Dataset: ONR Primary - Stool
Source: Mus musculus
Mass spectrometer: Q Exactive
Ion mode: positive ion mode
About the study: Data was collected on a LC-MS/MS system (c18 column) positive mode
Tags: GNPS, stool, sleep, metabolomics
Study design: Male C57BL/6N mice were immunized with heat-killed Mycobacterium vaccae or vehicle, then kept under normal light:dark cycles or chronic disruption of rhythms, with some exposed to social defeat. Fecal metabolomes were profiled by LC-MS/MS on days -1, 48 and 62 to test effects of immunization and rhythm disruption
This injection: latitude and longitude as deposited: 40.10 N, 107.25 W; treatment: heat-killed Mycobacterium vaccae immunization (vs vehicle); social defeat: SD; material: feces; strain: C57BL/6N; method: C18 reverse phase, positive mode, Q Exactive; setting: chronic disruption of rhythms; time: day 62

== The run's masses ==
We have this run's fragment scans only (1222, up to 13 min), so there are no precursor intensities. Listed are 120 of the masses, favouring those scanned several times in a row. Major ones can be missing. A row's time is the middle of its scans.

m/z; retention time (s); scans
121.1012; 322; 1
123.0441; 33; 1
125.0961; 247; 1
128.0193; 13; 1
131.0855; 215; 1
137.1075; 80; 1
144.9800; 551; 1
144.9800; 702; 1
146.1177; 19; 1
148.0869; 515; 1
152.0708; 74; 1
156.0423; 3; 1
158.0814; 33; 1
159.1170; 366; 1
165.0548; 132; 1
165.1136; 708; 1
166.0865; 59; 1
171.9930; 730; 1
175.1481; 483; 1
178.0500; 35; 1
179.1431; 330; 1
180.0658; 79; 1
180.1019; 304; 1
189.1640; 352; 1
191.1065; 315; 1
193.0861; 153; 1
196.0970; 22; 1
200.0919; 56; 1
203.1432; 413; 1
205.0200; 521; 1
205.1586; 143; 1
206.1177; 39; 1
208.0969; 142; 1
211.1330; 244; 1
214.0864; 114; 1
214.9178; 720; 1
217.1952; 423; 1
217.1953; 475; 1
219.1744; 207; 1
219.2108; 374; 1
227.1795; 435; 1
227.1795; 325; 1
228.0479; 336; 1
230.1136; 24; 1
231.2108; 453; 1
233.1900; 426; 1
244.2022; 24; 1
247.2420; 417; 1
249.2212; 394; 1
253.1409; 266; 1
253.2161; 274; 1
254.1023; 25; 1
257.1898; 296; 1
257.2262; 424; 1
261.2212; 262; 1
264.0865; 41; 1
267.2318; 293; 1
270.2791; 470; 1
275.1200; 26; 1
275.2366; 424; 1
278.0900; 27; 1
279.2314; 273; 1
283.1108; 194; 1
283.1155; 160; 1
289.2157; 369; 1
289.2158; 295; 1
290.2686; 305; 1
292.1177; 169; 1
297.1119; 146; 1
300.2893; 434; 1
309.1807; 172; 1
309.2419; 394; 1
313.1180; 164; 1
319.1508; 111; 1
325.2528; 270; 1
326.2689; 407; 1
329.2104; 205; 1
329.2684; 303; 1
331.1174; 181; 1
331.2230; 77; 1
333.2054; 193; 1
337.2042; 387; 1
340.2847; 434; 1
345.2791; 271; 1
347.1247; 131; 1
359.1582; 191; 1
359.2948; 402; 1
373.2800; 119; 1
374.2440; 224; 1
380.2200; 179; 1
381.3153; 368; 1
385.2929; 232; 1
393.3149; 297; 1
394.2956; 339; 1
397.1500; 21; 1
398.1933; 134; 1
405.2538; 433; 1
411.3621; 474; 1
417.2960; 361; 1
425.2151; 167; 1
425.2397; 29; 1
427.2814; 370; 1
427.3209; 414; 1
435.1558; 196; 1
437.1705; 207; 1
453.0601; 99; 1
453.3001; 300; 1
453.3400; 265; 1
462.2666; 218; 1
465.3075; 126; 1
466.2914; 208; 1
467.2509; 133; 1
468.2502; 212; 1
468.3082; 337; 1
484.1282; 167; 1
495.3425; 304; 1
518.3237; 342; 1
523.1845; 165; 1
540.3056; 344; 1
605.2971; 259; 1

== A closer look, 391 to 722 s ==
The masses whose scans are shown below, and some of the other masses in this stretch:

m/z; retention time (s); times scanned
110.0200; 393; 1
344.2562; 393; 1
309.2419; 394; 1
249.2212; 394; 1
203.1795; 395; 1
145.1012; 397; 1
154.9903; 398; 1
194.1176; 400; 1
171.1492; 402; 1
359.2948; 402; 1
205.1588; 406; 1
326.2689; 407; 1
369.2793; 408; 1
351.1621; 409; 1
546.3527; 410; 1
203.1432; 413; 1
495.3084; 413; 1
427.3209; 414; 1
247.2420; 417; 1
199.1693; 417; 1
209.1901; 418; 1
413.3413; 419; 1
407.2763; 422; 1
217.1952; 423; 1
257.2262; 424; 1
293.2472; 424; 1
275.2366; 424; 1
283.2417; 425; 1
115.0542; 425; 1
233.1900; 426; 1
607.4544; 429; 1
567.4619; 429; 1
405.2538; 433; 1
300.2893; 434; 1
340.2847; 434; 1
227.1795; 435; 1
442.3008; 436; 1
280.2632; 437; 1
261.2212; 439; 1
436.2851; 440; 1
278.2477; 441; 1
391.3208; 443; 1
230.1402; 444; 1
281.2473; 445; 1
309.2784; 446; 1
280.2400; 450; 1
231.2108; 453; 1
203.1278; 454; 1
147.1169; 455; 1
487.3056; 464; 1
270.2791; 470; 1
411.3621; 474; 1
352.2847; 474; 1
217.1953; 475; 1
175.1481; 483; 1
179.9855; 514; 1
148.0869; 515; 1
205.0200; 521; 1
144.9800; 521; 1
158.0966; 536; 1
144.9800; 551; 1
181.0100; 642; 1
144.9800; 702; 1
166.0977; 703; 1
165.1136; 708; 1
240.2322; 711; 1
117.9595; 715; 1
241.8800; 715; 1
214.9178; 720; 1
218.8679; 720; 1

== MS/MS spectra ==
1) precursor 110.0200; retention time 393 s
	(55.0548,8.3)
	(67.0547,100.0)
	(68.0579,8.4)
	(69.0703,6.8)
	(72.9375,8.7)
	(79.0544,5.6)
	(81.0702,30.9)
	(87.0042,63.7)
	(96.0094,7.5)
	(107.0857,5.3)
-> Unknown.

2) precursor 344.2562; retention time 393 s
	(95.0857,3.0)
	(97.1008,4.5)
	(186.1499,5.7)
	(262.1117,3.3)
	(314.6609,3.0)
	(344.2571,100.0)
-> A weak lead: NAE 18:3, C20H35NO2, [M+Na]+. Another ion of the same compound would help confirm this. Confidence 0.52.

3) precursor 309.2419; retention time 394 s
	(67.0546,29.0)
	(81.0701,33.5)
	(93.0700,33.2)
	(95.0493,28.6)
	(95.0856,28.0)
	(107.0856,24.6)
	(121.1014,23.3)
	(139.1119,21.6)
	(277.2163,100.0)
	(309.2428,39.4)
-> Precursor loses CH4O to 277.2163. Fragments: 277.2163 C18H29O2+, 93.0700 C7H9+, 81.0701 C6H9+, 67.0546 C5H7+. A weak lead: FA 18:3;O methyl ester, C19H32O3, [M+H]+. Confidence 0.63.

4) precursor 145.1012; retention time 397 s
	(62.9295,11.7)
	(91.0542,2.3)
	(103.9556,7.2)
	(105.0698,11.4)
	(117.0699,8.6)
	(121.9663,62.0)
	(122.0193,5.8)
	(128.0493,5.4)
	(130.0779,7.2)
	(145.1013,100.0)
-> Precursor loses C2H4 to 117.0699. Ion formula C11H13+; adduct and structure open. A better scan would help confirm this.

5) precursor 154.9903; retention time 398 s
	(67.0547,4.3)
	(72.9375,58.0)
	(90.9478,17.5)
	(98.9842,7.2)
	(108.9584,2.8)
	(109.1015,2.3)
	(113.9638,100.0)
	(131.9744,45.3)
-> Reads as inorganic or metal-containing ion. Confidence 0.80.

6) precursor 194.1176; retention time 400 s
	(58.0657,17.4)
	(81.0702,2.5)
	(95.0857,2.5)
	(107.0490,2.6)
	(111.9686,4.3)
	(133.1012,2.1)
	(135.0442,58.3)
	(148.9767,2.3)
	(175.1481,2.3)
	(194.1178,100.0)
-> Precursor loses C3H9N to 135.0442. Assigned ions: 135.0442 C8H7O2+, 58.0657 C3H8N+. [M]+ of C11H16NO2; best candidate, uncertain: (4-carboxyphenyl)methyl-trimethylazanium, C[N+](C)(C)Cc1ccc(C(=O)O)cc1. Confidence 0.56.
Chance of each structure for C11H16NO2 [M]+: 0.56 (4-carboxyphenyl)methyl-trimethylazanium, C[N+](C)(C)Cc1ccc(C(=O)O)cc1; 0.06 (3-carboxyphenyl)methyl-trimethylazanium, C[N+](C)(C)Cc1cccc(C(=O)O)c1; 0.38 something else

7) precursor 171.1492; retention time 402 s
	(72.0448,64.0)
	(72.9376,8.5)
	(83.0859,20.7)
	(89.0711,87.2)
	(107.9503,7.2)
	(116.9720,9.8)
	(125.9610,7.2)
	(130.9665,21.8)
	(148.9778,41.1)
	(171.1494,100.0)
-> [M+H]+ of C9H18N2O; a weak lead is 3-Cyclohexyl-1,1-dimethylurea, CN(C)C(=O)NC1CCCCC1 or something close to it. Confidence 0.65.
Chance of each structure for C9H18N2O [M+H]+: 0.47 3-Cyclohexyl-1,1-dimethylurea, CN(C)C(=O)NC1CCCCC1; 0.53 something else

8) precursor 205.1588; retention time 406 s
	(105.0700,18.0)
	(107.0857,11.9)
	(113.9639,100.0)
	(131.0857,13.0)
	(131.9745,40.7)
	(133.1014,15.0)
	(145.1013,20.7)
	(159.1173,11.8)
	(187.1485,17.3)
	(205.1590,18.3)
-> Precursor loses H2O to 187.1485, C2H6O to 159.1173. Assigned product ions: 187.1485 C14H19+, 145.1013 C11H13+, 133.1014 C10H13+, 131.0857 C10H11+, 107.0857 C8H11+, 105.0700 C8H9+. Ion formula C14H21O+; adduct and structure open. Much of the strong signal is not assigned to this ion.

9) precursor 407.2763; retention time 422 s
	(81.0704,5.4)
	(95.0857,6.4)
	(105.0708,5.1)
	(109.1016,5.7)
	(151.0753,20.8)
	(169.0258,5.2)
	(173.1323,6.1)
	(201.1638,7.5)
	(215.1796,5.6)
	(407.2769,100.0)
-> Low-mass fragments fit 173.1323 C13H17+, 109.1016 C8H13+, 95.0857 C7H11+, 81.0704 C6H9+. Formula candidates: C22H40NaO5+ 0.13.

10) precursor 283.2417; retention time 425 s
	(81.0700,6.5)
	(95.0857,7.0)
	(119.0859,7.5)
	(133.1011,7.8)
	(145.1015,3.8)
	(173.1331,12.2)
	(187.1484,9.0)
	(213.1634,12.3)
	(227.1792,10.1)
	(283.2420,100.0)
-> Precursor loses C4H8 to 227.1792. Peaks explained: 227.1792 C17H23+, 213.1634 C16H21+, 187.1484 C14H19+, 173.1331 C13H17+. Best ion formula, uncertain: C21H31+. Confidence 0.77.

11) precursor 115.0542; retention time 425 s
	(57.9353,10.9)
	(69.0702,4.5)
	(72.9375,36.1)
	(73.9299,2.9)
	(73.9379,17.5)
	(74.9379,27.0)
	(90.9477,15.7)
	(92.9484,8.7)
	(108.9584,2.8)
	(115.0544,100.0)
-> Best ion formula, uncertain: C9H7+. Possibly formed in the source.

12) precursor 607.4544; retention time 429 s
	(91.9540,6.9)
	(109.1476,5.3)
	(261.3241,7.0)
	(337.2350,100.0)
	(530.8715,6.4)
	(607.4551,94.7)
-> Best ion formula, uncertain: C34H64NaO7+. Confidence 0.69.

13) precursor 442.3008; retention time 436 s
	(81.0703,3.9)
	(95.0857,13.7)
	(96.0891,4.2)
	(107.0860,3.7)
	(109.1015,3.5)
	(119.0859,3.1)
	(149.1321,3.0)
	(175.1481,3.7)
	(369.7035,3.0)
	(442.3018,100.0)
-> [M+Na]+ of C26H42O4; best candidate, uncertain: Maxacalcitol, C=C1C(=CC=C2CCCC3(C)C2CCC3C(C)OCCC(C)(C)O)CC(O)CC1O. The selected precursor is its M+1 isotope peak. Confidence 0.51.

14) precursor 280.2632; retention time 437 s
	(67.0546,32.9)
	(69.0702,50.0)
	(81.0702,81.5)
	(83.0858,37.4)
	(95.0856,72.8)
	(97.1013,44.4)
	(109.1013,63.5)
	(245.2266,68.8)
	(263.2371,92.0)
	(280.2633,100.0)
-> Fragments: 263.2371 C18H31O+, 245.2266 C18H29+, 109.1013 C8H13+, 95.0856 C7H11+, 81.0702 C6H9+, 69.0702 C5H9+. Ion formula C18H34NO+; adduct and structure open. Confidence 1.00. Class: Fatty Acyls.

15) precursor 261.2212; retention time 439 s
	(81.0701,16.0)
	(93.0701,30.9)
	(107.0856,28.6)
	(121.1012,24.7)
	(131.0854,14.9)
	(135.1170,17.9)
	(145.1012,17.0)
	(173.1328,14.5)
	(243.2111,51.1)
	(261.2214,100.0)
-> Precursor loses H2O to 243.2111. Fragment formulas: 243.2111 C18H27+, 121.1012 C9H13+, 107.0856 C8H11+, 93.0701 C7H9+. A weak lead: FA 18:3, C18H30O2, [M+H-H2O]+. Confidence 0.53.

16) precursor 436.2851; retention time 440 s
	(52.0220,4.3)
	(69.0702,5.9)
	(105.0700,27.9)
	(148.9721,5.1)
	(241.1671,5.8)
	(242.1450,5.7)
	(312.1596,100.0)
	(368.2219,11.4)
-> Peaks explained: 312.1596 C19H22NO3+, 105.0700 C8H9+. C28H38NO3+; most likely C28H37NO3 as [M+H]+. No structure assigned. Confidence 0.95.

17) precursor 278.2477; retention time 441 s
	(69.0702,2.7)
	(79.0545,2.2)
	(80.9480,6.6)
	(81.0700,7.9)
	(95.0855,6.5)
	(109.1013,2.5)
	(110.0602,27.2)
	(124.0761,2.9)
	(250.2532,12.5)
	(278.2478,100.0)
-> Assigned ions: 250.2532 C17H32N+, 124.0761 C7H10NO+, 110.0602 C6H8NO+, 95.0855 C7H11+, 81.0700 C6H9+, 69.0702 C5H9+. Ion formula C18H32NO+; adduct and structure open. Confidence 0.99.
Chance of each structure for C18H31NO [M+H]+: 0.22 5-tridecyl-1H-pyrrole-2-carbaldehyde, CCCCCCCCCCCCCc1ccc(C=O)[nH]1; 0.78 something else

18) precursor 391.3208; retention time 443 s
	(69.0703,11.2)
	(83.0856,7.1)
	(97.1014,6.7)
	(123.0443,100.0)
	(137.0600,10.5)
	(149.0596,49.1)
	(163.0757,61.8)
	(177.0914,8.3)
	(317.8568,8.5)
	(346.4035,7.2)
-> Ion formula C25H43O3+; adduct and structure open. Confidence 1.00. Class: Fatty Acyls.
Chance of each structure for C25H42O3 [M+H]+: 0.10 1-(3,5-dihydroxyphenyl)nonadecan-2-one, CCCCCCCCCCCCCCCCCC(=O)Cc1cc(O)cc(O)c1; 0.03 OCCCCCCCCCCC=CCCCCCCCc1cc(O)cc(O)c1 (in silico); 0.87 something else

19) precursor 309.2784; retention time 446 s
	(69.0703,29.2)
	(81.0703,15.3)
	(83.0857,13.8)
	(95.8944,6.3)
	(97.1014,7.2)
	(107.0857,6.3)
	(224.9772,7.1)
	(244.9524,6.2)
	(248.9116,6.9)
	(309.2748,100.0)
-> Formula candidates: C20H37O2+ 0.66. If C20H37O2+: assigned product ions: 81.0703 C6H9+, 69.0703 C5H9+.

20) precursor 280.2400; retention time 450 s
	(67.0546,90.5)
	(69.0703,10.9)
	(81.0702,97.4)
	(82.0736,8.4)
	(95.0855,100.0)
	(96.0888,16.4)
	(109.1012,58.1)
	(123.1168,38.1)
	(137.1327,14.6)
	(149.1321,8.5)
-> Low-mass fragments fit 123.1168 C9H15+, 109.1012 C8H13+, 95.0855 C7H11+, 81.0702 C6H9+, 67.0546 C5H7+.

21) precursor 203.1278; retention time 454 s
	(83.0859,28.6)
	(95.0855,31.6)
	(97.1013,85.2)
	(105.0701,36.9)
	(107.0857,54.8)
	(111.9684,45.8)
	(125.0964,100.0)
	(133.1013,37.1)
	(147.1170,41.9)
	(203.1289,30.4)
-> Assigned product ions: 125.0964 C8H13O+, 107.0857 C8H11+, 105.0701 C8H9+, 97.1013 C7H13+, 95.0855 C7H11+, 83.0859 C6H11+. C10H19O4+; most likely C10H18O4 as [M+H]+. No structure assigned. Confidence 0.91.
Chance of each structure for C10H18O4 [M+H]+: 0.26 COC(=O)CCCCCCCC(=O)O; 0.20 Sebacic acid, O=C(O)CCCCCCCCC(=O)O; 0.54 something else

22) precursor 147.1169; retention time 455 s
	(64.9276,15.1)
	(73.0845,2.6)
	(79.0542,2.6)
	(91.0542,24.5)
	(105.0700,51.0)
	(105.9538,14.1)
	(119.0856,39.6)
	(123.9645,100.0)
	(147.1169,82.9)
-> Precursor loses C2H4 to 119.0856, C3H6 to 105.0700, C4H8 to 91.0542. Fragment formulas: 119.0856 C9H11+, 105.0700 C8H9+, 91.0542 C7H7+. Best ion formula, uncertain: C11H15+.

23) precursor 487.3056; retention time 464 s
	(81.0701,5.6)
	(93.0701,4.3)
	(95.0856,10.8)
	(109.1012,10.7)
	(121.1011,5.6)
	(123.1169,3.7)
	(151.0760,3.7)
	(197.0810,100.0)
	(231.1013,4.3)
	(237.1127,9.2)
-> Assigned ions: 237.1127 C13H17O4+, 197.0810 C10H13O4+, 109.1012 C8H13+, 95.0856 C7H11+. Ion formula C29H43O6+; adduct and structure open. Confidence 0.98.

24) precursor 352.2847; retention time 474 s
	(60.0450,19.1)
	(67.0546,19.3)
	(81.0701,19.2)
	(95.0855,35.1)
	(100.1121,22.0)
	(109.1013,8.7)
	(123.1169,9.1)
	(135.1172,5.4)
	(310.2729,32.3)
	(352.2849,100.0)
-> Ion formula C21H38NO3+; adduct and structure open. Confidence 0.99.

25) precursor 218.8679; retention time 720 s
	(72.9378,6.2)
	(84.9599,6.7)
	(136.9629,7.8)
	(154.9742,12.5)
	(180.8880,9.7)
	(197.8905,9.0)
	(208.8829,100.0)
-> Reads as inorganic or metal-containing ion. Confidence 0.80.

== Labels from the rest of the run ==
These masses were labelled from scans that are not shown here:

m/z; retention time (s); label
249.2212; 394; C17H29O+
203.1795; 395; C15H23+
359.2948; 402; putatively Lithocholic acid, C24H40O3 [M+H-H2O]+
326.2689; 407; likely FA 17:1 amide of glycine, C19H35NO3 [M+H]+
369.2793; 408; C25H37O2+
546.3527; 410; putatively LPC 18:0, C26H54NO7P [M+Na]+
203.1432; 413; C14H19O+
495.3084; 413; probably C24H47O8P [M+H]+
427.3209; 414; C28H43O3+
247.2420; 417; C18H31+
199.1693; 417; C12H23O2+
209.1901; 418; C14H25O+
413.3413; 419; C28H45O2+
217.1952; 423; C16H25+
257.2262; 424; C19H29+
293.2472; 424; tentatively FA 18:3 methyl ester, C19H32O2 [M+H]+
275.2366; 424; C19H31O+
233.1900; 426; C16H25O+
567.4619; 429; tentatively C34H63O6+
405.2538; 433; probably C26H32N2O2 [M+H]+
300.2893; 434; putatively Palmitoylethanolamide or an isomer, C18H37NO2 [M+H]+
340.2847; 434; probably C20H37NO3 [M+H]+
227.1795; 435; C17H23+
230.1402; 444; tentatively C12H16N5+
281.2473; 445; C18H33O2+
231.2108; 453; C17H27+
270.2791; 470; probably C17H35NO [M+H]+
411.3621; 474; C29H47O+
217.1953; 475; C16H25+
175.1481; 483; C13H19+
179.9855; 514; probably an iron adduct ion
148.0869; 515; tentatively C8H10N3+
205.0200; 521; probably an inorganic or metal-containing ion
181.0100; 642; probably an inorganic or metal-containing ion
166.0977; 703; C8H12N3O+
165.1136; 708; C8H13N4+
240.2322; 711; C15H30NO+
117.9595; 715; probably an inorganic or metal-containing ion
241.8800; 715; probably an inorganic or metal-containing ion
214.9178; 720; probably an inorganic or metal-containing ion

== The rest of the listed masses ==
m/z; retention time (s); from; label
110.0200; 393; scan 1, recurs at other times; unlabelled (perhaps background, or a peak's tail)
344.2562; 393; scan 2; tentatively NAE 18:3, C20H35NO2 [M+Na]+
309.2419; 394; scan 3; tentatively FA 18:3;O methyl ester, C19H32O3 [M+H]+
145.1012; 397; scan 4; probably C11H13+
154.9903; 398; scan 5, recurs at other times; probably an inorganic or metal-containing ion (perhaps background, or a peak's tail)
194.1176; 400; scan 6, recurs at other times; tentatively (4-carboxyphenyl)methyl-trimethylazanium, C11H16NO2 [M]+, usually a lab contaminant (perhaps background, or a peak's tail)
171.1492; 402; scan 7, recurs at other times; tentatively 3-Cyclohexyl-1,1-dimethylurea or an isomer, C9H18N2O [M+H]+ (perhaps background, or a peak's tail)
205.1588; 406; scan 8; probably C14H21O+ (the spectrum may be mixed)
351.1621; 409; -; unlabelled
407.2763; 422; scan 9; unlabelled
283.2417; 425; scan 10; tentatively C21H31+
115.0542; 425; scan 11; tentatively C9H7+
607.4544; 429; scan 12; tentatively C34H64NaO7+
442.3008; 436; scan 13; perhaps an isotope peak of C26H42NaO4+
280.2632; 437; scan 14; C18H34NO+
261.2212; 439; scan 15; tentatively FA 18:3, C18H30O2 [M+H-H2O]+
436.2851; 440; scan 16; probably C28H37NO3 [M+H]+
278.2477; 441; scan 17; C18H32NO+
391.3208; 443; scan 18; C25H43O3+
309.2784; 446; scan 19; unlabelled
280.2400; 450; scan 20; unlabelled
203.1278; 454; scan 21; probably C10H18O4 [M+H]+
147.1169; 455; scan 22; tentatively C11H15+
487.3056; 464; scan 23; C29H43O6+
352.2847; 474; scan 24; C21H38NO3+
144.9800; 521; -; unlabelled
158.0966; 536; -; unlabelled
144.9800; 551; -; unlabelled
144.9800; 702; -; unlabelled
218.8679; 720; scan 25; probably an inorganic or metal-containing ion